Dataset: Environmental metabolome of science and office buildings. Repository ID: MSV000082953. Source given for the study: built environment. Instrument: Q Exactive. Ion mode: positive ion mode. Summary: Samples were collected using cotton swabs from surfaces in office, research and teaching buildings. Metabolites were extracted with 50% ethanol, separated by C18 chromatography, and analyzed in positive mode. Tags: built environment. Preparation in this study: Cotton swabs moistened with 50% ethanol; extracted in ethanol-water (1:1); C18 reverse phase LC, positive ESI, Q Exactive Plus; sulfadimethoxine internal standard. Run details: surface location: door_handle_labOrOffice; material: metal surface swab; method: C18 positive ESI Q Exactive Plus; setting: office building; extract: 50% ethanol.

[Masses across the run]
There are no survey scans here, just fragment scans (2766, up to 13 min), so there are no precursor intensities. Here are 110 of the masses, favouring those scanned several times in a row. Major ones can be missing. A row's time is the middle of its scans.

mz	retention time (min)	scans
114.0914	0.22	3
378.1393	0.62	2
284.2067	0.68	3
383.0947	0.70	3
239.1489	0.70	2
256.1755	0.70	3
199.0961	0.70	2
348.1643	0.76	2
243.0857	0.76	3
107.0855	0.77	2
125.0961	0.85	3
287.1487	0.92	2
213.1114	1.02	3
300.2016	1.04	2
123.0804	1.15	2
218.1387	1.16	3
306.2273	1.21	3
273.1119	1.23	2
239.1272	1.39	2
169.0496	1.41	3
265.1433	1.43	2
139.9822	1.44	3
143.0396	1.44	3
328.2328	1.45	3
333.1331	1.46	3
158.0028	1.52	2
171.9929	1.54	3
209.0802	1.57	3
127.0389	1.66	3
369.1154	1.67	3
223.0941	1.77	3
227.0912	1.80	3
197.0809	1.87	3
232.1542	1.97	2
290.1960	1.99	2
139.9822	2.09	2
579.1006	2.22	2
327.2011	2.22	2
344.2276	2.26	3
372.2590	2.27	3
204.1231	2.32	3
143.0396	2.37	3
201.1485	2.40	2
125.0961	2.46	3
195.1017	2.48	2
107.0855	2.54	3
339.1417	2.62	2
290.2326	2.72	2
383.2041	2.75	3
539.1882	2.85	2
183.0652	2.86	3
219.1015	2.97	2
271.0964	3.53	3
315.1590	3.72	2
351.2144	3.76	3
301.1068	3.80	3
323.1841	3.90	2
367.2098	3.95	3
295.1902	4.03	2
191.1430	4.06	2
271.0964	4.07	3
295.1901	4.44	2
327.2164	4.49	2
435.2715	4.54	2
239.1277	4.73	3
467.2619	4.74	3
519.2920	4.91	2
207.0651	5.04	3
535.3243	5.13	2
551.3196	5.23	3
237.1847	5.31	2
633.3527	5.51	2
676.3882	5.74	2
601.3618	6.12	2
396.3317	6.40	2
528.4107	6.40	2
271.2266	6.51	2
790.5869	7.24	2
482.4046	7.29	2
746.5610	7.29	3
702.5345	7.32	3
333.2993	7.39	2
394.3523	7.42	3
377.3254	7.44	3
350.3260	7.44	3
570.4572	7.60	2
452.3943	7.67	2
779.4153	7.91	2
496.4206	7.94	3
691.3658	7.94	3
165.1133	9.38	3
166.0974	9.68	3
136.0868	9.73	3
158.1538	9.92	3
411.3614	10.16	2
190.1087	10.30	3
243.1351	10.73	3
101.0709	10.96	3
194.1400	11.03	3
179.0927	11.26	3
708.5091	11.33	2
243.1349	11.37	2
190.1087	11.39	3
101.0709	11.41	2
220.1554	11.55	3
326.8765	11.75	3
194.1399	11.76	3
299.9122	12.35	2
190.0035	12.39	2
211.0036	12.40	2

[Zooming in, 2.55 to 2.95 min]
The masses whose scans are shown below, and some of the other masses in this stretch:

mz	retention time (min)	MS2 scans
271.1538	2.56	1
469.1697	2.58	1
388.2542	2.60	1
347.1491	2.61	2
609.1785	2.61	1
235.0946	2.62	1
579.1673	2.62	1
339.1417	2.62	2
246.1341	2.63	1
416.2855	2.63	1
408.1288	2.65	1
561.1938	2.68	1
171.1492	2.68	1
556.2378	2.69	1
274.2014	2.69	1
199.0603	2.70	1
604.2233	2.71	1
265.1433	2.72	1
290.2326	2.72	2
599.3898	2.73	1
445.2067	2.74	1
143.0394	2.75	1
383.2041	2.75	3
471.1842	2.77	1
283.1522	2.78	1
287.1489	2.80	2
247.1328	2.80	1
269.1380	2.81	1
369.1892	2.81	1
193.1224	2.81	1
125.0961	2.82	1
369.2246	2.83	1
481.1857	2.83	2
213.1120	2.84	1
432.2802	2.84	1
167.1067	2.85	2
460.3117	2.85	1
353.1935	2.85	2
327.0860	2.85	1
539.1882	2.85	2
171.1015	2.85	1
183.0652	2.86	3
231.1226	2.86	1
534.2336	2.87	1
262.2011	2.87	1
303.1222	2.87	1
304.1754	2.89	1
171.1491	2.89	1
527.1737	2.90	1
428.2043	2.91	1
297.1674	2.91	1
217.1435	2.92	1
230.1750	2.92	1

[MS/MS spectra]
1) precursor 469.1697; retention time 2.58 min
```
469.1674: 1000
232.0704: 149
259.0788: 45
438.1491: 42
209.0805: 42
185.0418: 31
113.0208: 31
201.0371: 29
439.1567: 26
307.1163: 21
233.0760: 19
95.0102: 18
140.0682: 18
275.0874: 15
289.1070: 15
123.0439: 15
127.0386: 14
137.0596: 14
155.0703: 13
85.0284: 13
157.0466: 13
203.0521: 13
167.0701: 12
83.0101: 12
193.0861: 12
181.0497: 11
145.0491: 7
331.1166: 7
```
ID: [M+Na]+ of C20H30O11; a weak lead is COc1cc(C=CCO)cc(OC)c1OC(CO)COC1OC(CO)C(O)C(O)C1O or something close to it.
Annotated peaks: 83.0101: C2H4NaO2+; 85.0284: C4H5O2+; 95.0102: C3H4NaO2+; 113.0208: C3H6NaO3+; 123.0439: C7H7O2+; 127.0386: C6H7O3+; 137.0596: C8H9O2+; 145.0491: C6H9O4+; 155.0703: C8H11O3+; 157.0466: C5H10NaO4+; 167.0701: C9H11O3+; 181.0497: C9H9O4+; 185.0418: C6H10NaO5+; 193.0861: C11H13O3+; 201.0371: C6H10NaO6+; 203.0521: C6H12NaO6+; 209.0805: C11H13O4+; 232.0704: C11H13NaO4+•; 259.0788: C9H16NaO7+; 307.1163: C16H19O6+; 331.1166: C18H19O6+; 438.1491: C19H27NaO10+•; 439.1567: C19H28NaO10+; 469.1674: precursor

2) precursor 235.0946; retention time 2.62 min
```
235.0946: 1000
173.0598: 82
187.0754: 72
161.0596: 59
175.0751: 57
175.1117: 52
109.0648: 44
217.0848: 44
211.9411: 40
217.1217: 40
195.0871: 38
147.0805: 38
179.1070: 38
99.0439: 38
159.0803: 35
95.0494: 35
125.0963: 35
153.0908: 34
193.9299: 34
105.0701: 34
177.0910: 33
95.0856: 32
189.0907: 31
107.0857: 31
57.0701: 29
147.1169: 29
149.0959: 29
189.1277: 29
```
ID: The ion is C11H16NaO4+. Another ion of the same compound would help confirm this.
Annotated peaks: 57.0701: C4H9+; 95.0494: C6H7O+; 95.0856: C7H11+; 99.0439: C5H7O2+; 105.0701: C8H9+; 107.0857: C8H11+; 109.0648: C7H9O+; 125.0963: C8H13O+; 147.0805: C10H11O+; 149.0959: C10H13O+; 153.0908: C9H13O2+; 159.0803: C11H11O+; 161.0596: C10H9O2+; 175.0751: C11H11O2+; 177.0910: C11H13O2+; 235.0946: precursor

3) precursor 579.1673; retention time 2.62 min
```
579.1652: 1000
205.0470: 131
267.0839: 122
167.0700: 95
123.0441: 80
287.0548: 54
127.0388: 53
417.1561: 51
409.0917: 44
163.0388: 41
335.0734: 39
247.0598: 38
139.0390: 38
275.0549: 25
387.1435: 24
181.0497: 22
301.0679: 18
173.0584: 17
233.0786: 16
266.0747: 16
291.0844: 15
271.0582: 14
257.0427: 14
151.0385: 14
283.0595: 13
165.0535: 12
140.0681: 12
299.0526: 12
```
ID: C25H32NaO14+; most likely C25H32O14 as [M+Na]+. No structure assigned. A better scan would help confirm this.
Candidates for C25H32O14 [M+Na]+, with the chance of each: COc1cc(C(=O)OCC2OC(Oc3c(OC)cc(C(O)C(O)CO)cc3OC)C(O)C(O)C2O)ccc1O (in silico) 0.10; not listed 0.90
Annotated peaks: 123.0441: C7H7O2+; 127.0388: C6H7O3+; 139.0390: C7H7O3+; 151.0385: C8H7O3+; 163.0388: C9H7O3+; 165.0535: C9H9O3+; 167.0700: C9H11O3+; 181.0497: C9H9O4+; 205.0470: C9H10NaO4+; 233.0786: C11H14NaO4+; 247.0598: C13H11O5+; 257.0427: C12H10NaO5+; 267.0839: C11H16NaO6+; 271.0582: C13H12NaO5+; 275.0549: C14H11O6+; 283.0595: C16H11O5+; 287.0548: C15H11O6+; 291.0844: C13H16NaO6+; 299.0526: C14H12NaO6+; 301.0679: C14H14NaO6+; 335.0734: C14H16NaO8+; 387.1435: C21H23O7+; 409.0917: C22H17O8+; 579.1652: precursor

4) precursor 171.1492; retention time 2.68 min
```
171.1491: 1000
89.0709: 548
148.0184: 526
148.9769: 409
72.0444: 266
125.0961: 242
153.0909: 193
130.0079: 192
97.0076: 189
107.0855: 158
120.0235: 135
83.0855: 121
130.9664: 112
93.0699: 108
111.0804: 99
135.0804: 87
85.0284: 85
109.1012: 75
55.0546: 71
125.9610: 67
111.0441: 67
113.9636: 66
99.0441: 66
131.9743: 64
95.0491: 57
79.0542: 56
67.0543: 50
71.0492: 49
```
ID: The ion is C9H19N2O+. A better scan would help confirm this.

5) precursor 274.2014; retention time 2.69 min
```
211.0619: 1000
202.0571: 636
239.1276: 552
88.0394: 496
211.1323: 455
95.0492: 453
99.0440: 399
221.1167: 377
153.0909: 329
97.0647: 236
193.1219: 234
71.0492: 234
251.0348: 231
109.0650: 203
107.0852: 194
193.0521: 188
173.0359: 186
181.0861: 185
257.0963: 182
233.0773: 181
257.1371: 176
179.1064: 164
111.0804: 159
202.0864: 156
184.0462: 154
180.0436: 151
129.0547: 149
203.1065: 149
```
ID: The ion is C14H28NO4+. A better scan would help confirm this. Some main peaks are unassigned, so the spectrum may be mixed.

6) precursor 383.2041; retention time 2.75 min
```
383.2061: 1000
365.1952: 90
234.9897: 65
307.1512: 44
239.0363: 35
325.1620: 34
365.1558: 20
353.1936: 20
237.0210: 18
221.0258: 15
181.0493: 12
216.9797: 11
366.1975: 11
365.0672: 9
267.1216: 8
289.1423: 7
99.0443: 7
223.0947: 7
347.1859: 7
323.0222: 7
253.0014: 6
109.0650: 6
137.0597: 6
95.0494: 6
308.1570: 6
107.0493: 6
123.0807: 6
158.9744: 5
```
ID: C18H32NaO7+; most likely C18H32O7 as [M+Na]+. No structure assigned.

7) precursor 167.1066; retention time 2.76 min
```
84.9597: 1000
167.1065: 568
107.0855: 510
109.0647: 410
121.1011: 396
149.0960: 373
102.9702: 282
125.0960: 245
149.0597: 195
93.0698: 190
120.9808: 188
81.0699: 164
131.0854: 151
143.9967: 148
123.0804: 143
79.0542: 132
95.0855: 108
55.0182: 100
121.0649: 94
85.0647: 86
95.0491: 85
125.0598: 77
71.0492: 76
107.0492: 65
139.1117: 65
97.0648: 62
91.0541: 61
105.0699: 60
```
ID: C10H15O2+; most likely C10H14O2 as [M+H]+. No structure assigned.
Annotated peaks: 55.0182: C3H3O+; 71.0492: C4H7O+; 79.0542: C6H7+; 81.0699: C6H9+; 85.0647: C5H9O+; 91.0541: C7H7+; 93.0698: C7H9+; 95.0491: C6H7O+; 95.0855: C7H11+; 97.0648: C6H9O+; 105.0699: C8H9+; 107.0492: C7H7O+; 107.0855: C8H11+; 109.0647: C7H9O+; 121.0649: C8H9O+; 121.1011: C9H13+; 123.0804: C8H11O+; 125.0598: C7H9O2+; 125.0960: C8H13O+; 131.0854: C10H11+; 139.1117: C9H15O+; 149.0960: C10H13O+; 167.1065: precursor

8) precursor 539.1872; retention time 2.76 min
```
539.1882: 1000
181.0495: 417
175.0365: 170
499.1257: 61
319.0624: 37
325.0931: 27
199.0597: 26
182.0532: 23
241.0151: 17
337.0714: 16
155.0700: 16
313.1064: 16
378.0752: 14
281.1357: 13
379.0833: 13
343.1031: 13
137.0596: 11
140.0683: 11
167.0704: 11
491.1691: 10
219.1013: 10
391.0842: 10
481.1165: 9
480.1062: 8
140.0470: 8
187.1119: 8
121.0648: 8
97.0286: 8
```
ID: Best ion formula, uncertain: C27H32NaO10+.
Candidates for C27H32O10 [M+Na]+, with the chance of each: COc1cc(C(O)C(CO)Oc2ccc(C(O)C(CO)c3ccc(O)c(OC)c3)cc2OC)ccc1O 0.31; not listed 0.69
Annotated peaks: 175.0365: C8H8NaO3+; 181.0495: C9H9O4+; 199.0597: C9H11O5+; 319.0624: C10H16NaO10+; 539.1882: precursor

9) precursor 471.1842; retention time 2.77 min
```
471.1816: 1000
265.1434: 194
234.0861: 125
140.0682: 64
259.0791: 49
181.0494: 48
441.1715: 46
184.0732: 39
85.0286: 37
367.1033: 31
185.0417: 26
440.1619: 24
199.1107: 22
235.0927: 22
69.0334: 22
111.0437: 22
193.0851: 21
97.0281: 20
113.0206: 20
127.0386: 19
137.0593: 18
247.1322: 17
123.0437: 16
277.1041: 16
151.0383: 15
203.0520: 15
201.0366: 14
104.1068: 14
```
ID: C20H32NaO11+; most likely C20H32O11 as [M+Na]+. No structure assigned. A better scan would help confirm this.
Candidates for C20H32O11 [M+Na]+, with the chance of each: COc1cc(OC(CO)COC2OC(CO)C(O)C(O)C2O)c(OC)cc1CCCO 0.14; COc1cc(CCCO)cc(OC)c1OC(CO)COC1OC(CO)C(O)C(O)C1O (in silico) 0.10; not listed 0.76
Annotated peaks: 69.0334: C4H5O+; 85.0286: C4H5O2+; 97.0281: C5H5O2+; 111.0437: C6H7O2+; 113.0206: C3H6NaO3+; 123.0437: C7H7O2+; 127.0386: C6H7O3+; 137.0593: C8H9O2+; 151.0383: C8H7O3+; 181.0494: C9H9O4+; 185.0417: C6H10NaO5+; 193.0851: C11H13O3+; 199.1107: C14H15O+; 201.0366: C6H10NaO6+; 203.0520: C6H12NaO6+; 234.0861: C11H15NaO4+•; 247.1322: C15H19O3+; 259.0791: C9H16NaO7+; 265.1434: C15H21O4+; 277.1041: C13H18NaO5+; 441.1715: C19H30NaO10+; 471.1816: precursor

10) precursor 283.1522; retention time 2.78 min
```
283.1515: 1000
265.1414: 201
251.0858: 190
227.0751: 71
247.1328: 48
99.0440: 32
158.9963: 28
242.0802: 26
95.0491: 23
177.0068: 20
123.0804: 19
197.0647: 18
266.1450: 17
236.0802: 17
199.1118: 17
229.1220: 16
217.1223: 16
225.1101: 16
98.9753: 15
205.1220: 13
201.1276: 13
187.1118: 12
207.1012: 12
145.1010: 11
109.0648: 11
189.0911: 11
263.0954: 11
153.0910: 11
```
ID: Precursor loses H2O to 265.1414. Small ions: 145.1010 C11H13+, 123.0804 C8H11O+, 109.0648 C7H9O+, 99.0440 C5H7O2+, 95.0491 C6H7O+. No formula scored well. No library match.

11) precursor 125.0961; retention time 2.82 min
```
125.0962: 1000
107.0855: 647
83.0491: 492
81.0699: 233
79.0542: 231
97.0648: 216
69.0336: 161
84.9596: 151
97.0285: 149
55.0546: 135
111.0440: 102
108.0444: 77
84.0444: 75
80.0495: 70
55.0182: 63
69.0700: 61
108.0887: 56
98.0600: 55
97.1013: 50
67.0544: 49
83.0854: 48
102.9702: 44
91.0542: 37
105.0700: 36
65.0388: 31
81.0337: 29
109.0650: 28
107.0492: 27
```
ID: C8H13O+; most likely C8H12O as [M+H]+. No structure assigned.
Candidates for C8H12O [M+H]+, with the chance of each: 2,4-dimethylcyclohex-2-en-1-one, CC1=CC(C)CCC1=O 0.03; 3,4-dimethylcyclohex-2-en-1-one, CC1=CC(=O)CCC1C 0.03; 1-(5-methylcyclopenten-1-yl)ethanone, CC(=O)C1=CCCC1C 0.03; 2,3-Dimethyl-2-cyclohexen-1-one, CC1=C(C)C(=O)CCC1 0.03; not listed 0.88
Annotated peaks: 55.0182: C3H3O+; 55.0546: C4H7+; 65.0388: C5H5+; 67.0544: C5H7+; 69.0336: C4H5O+; 69.0700: C5H9+; 79.0542: C6H7+; 81.0337: C5H5O+; 81.0699: C6H9+; 83.0491: C5H7O+; 83.0854: C6H11+; 91.0542: C7H7+; 97.0648: C6H9O+; 97.1013: C7H13+; 107.0855: C8H11+; 109.0650: C7H9O+; 125.0962: precursor

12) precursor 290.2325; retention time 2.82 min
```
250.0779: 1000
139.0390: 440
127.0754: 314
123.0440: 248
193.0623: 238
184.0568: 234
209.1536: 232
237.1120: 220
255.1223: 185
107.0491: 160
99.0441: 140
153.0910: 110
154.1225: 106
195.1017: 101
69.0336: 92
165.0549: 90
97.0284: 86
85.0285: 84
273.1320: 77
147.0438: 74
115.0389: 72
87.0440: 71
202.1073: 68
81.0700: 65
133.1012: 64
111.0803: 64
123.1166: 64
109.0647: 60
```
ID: Best ion formula, uncertain: C15H32NO4+. Some main peaks are unassigned, so the spectrum may be mixed.

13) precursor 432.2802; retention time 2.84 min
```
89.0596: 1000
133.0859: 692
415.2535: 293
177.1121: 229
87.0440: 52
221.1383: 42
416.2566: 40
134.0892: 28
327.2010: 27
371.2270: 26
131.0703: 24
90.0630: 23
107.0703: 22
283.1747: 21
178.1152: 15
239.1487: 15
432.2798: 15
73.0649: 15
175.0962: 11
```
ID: Likely Nonaethylene glycol, OCCOCCOCCOCCOCCOCCOCCOCCOCCO (C18H38O10, [M+NH4]+).
Candidates for C18H38O10 [M+NH4]+, with the chance of each: Nonaethylene glycol, OCCOCCOCCOCCOCCOCCOCCOCCOCCO 0.88; not listed 0.12
Annotated peaks: 87.0440: C4H7O2+; 89.0596: C4H9O2+ from *CCOCCO; 133.0859: C6H13O3+ from *CCOCCOCCO; 177.1121: C8H17O4+ from *CCOCCOCCOCCO; 221.1383: C10H21O5+ from *CCOCCOCCOCCOCCO; 415.2535: C18H39O10+; 432.2798: precursor

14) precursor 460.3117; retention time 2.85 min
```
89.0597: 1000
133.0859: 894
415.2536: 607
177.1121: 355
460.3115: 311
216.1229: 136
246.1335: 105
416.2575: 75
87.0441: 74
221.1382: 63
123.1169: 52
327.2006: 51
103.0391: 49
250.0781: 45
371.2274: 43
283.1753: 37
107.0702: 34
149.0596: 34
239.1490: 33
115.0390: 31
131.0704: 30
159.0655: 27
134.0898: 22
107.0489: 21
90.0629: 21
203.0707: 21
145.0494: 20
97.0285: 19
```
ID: Tentatively PEG-10EO, CCOCCOCCOCCOCCOCCOCCOCCOCCOCCO (C20H42O10, [M+NH4]+). Class: Organooxygen compounds.
Candidates for C20H42O10 [M+NH4]+, with the chance of each: PEG-10EO, CCOCCOCCOCCOCCOCCOCCOCCOCCOCCO 0.53; not listed 0.47
Annotated peaks: 87.0441: C4H7O2+; 89.0597: C4H9O2+; 103.0391: C4H7O3+; 123.1169: C9H15+; 133.0859: C6H13O3+; 177.1121: C8H17O4+; 216.1229: C10H18NO4+; 221.1382: C10H21O5+; 246.1335: C11H20NO5+; 327.2006: C14H31O8+; 371.2274: C16H35O9+; 415.2536: C18H39O10+; 460.3115: precursor

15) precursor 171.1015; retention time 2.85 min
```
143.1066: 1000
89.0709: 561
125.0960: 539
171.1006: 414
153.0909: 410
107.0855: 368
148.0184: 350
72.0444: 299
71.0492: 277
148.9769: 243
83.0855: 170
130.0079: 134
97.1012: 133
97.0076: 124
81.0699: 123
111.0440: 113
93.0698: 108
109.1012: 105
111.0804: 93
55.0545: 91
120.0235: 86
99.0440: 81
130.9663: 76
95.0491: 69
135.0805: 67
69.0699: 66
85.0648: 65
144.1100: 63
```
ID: C9H15O3+; most likely C9H14O3 as [M+H]+. No structure assigned.
Annotated peaks: 55.0545: C4H7+; 69.0699: C5H9+; 71.0492: C4H7O+; 81.0699: C6H9+; 83.0855: C6H11+; 85.0648: C5H9O+; 93.0698: C7H9+; 95.0491: C6H7O+; 97.1012: C7H13+; 99.0440: C5H7O2+; 107.0855: C8H11+; 109.1012: C8H13+; 111.0440: C6H7O2+; 111.0804: C7H11O+; 125.0960: C8H13O+; 135.0805: C9H11O+; 143.1066: C8H15O2+; 153.0909: C9H13O2+; 171.1006: precursor

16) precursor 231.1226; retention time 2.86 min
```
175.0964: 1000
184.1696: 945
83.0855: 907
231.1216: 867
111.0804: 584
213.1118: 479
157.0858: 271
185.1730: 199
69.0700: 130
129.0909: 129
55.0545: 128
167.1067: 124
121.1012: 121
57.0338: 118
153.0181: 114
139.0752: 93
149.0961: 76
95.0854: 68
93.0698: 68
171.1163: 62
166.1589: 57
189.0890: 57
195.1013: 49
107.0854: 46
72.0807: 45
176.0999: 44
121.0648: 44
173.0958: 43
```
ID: C11H19O5+; most likely C11H18O5 as [M+H]+. No structure assigned.
Candidates for C11H18O5 [M+H]+, with the chance of each: 8-(oxiran-2-ylmethoxy)-8-oxooctanoic acid, O=C(O)CCCCCCC(=O)OCC1CO1 0.23; not listed 0.77
Annotated peaks: 55.0545: C4H7+; 57.0338: C3H5O+; 69.0700: C5H9+; 83.0855: C6H11+; 93.0698: C7H9+; 95.0854: C7H11+; 107.0854: C8H11+; 111.0804: C7H11O+; 121.0648: C8H9O+; 121.1012: C9H13+; 129.0909: C7H13O2+; 139.0752: C8H11O2+; 149.0961: C10H13O+; 157.0858: C8H13O3+; 167.1067: C10H15O2+; 175.0964: C8H15O4+; 195.1013: C11H15O3+; 213.1118: C11H17O4+; 231.1216: precursor

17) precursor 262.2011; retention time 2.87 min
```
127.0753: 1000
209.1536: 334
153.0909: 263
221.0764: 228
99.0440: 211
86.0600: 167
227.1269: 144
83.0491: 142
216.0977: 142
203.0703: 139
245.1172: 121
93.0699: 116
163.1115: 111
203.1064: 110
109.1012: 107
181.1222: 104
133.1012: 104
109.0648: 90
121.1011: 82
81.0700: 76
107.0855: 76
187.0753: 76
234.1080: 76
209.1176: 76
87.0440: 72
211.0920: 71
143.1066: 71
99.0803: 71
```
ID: Best ion formula, uncertain: C13H28NO4+.
Annotated peaks: 81.0700: C6H9+; 83.0491: C5H7O+; 87.0440: C4H7O2+; 93.0699: C7H9+; 99.0440: C5H7O2+; 99.0803: C6H11O+; 107.0855: C8H11+; 109.0648: C7H9O+; 109.1012: C8H13+; 121.1011: C9H13+; 127.0753: C7H11O2+; 133.1012: C10H13+; 143.1066: C8H15O2+; 163.1115: C11H15O+; 181.1222: C11H17O2+; 209.1536: C13H21O2+

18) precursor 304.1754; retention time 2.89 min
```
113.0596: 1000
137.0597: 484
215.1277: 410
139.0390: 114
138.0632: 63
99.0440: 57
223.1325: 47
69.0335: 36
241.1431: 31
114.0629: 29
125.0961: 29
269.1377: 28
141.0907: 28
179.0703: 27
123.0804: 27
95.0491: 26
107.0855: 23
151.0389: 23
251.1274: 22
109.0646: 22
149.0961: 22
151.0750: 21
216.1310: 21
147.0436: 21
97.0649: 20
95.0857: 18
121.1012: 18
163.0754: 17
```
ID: Tentatively C=C(C)C(=O)OCCOCCOCCOC(=O)C(=C)C (C14H22O6, [M+NH4]+).
Candidates for C14H22O6 [M+NH4]+, with the chance of each: C=C(C)C(=O)OCCOCCOCCOC(=O)C(=C)C 0.62; 9,10-dihydro-(6R,11R,12R,14R)-colletodiol, CC1CC(O)C(O)CCC(=O)OC(C)CC=CC(=O)O1 0.03; 8-[2-(2-methylprop-2-enoyloxy)ethoxy]-8-oxooctanoic acid, C=C(C)C(=O)OCCOC(=O)CCCCCCC(=O)O 0.03; not listed 0.32
Annotated peaks: 99.0440: C5H7O2+; 113.0596: C6H9O2+; 137.0597: C8H9O2+; 139.0390: C7H7O3+; 215.1277: C11H19O4+; 223.1325: C13H19O3+

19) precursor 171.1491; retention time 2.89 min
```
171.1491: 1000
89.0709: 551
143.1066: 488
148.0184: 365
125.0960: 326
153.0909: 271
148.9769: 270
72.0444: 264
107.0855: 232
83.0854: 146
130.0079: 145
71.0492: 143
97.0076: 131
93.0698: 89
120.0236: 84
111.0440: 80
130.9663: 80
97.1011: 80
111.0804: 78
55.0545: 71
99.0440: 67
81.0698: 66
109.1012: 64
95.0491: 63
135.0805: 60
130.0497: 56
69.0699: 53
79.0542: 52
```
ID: C9H19N2O+; most likely C9H18N2O as [M+H]+. No structure assigned.

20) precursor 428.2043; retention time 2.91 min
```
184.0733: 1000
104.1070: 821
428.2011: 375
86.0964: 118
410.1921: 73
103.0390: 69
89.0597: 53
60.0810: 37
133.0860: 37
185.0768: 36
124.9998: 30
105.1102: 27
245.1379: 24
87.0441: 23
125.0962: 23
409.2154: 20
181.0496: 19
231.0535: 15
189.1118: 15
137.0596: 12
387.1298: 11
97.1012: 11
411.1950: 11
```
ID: Likely the lipid LPC 9:1;O2 (C17H34NO9P, [M+H]+).
Annotated peaks: 86.0964: C5H12N+; 89.0597: C4H9O2+; 103.0390: C4H7O3+; 104.1070: C5H14NO+; 184.0733: C5H15NO4P+; 410.1921: C17H33NO8P+; 428.2011: precursor

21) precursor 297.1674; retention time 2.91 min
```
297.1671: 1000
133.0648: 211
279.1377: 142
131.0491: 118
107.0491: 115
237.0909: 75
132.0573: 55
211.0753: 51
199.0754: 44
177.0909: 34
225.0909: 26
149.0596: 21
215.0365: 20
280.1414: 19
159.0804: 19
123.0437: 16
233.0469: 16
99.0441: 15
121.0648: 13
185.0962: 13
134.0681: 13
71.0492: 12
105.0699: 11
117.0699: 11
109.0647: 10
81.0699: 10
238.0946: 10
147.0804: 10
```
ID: C14H26NaO5+; most likely C14H26O5 as [M+Na]+. No structure assigned. A better scan would help confirm this.
Annotated peaks: 71.0492: C4H7O+; 81.0699: C6H9+; 99.0441: C5H7O2+; 105.0699: C8H9+; 107.0491: C7H7O+; 109.0647: C7H9O+; 117.0699: C9H9+; 121.0648: C8H9O+; 123.0437: C7H7O2+; 131.0491: C9H7O+; 132.0573: C9H8O+•; 133.0648: C9H9O+; 147.0804: C10H11O+; 149.0596: C9H9O2+; 159.0804: C11H11O+; 177.0909: C11H13O2+; 297.1671: precursor

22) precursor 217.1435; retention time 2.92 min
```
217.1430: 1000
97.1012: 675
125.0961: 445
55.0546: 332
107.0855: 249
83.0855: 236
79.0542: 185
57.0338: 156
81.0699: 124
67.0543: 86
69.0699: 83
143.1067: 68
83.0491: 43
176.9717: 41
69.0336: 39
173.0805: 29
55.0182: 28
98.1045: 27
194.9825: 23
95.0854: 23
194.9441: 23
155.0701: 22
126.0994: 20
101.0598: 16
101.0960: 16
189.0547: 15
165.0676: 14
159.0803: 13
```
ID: A weak lead: MG 8:0;O, C11H22O5, [M+H-H2O]+.
Annotated peaks: 55.0182: C3H3O+; 55.0546: C4H7+; 57.0338: C3H5O+; 67.0543: C5H7+; 69.0336: C4H5O+; 69.0699: C5H9+; 79.0542: C6H7+; 81.0699: C6H9+; 83.0491: C5H7O+; 83.0855: C6H11+; 97.1012: C7H13+; 107.0855: C8H11+; 125.0961: C8H13O+; 143.1067: C8H15O2+; 173.0805: C8H13O4+; 217.1430: precursor

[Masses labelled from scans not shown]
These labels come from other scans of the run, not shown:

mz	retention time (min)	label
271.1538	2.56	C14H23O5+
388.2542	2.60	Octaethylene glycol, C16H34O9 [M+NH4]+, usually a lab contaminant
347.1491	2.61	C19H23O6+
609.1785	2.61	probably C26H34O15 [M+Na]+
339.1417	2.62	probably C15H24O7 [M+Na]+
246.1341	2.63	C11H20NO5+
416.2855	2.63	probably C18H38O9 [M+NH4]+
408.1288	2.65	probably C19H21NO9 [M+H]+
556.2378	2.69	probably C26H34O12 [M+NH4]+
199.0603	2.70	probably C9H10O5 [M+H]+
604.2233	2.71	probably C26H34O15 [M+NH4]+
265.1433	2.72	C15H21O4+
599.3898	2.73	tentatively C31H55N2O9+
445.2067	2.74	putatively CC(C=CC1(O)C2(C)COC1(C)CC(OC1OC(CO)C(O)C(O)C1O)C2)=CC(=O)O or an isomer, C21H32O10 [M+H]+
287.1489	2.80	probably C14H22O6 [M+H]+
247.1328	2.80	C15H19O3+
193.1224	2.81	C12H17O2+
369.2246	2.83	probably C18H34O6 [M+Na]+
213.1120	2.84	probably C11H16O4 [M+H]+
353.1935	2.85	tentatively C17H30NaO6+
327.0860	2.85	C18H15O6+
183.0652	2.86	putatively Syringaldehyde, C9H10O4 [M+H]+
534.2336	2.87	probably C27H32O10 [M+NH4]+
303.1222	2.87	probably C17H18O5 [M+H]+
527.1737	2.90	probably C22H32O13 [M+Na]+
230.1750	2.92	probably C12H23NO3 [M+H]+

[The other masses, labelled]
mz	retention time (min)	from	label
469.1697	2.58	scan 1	tentatively COc1cc(C=CCO)cc(OC)c1OC(CO)COC1OC(CO)C(O)C(O)C1O or an isomer, C20H30O11 [M+Na]+
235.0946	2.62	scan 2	probably C11H16NaO4+
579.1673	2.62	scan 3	probably C25H32O14 [M+Na]+
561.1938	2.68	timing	probably [M+Na]+ of the molecule that gives 556.2378 (C26H34O12)
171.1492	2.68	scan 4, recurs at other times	probably C9H19N2O+ (perhaps background, or a peak's tail)
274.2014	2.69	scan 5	probably C14H28NO4+ (the spectrum may be mixed)
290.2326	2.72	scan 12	tentatively C15H32NO4+ (the spectrum may be mixed)
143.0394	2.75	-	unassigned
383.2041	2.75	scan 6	probably C18H32O7 [M+Na]+
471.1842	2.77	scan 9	probably C20H32O11 [M+Na]+
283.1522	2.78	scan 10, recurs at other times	unassigned (perhaps background, or a peak's tail)
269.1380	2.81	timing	probably [M+H-H2O]+ of the molecule that gives 304.1754 (tentatively C=C(C)C(=O)OCCOCCOCCOC(=O)C(=C)C), usually a lab contaminant
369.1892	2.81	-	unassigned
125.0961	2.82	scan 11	probably C8H12O [M+H]+
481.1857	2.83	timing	probably [M+H-2H2O]+ of the molecule that gives 534.2336 (C27H32O10)
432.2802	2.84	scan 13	likely Nonaethylene glycol, C18H38O10 [M+NH4]+, usually a lab contaminant
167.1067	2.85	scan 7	probably C10H14O2 [M+H]+
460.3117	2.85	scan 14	tentatively PEG-10EO, C20H42O10 [M+NH4]+, usually a lab contaminant
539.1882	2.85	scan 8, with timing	probably [M+Na]+ of the molecule that gives 534.2336 (C27H32O10)
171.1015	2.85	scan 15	probably C9H14O3 [M+H]+
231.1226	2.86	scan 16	probably C11H18O5 [M+H]+
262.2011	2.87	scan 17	tentatively C13H28NO4+
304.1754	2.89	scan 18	tentatively C=C(C)C(=O)OCCOCCOCCOC(=O)C(=C)C, C14H22O6 [M+NH4]+, usually a lab contaminant
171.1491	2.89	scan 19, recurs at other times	probably C9H18N2O [M+H]+ (perhaps background, or a peak's tail)
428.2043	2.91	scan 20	likely LPC 9:1;O2, C17H34NO9P [M+H]+
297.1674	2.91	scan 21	probably C14H26O5 [M+Na]+
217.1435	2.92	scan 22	tentatively MG 8:0;O, C11H22O5 [M+H-H2O]+

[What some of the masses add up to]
- At 2.69 min, 2 masses probably come from one molecule, C26H34O12: 556.2378 [M+NH4]+ and 561.1938 [M+Na]+.
- At 2.87 min, 3 masses probably come from one molecule, C27H32O10: 534.2336 [M+NH4]+, 539.1882 [M+Na]+ and 481.1857 [M+H-2H2O]+.
- At 2.89 min, 2 masses probably come from one molecule, tentatively C=C(C)C(=O)OCCOCCOCCOC(=O)C(=C)C (C14H22O6), usually a lab contaminant: 304.1754 [M+NH4]+ and 269.1380 [M+H-H2O]+.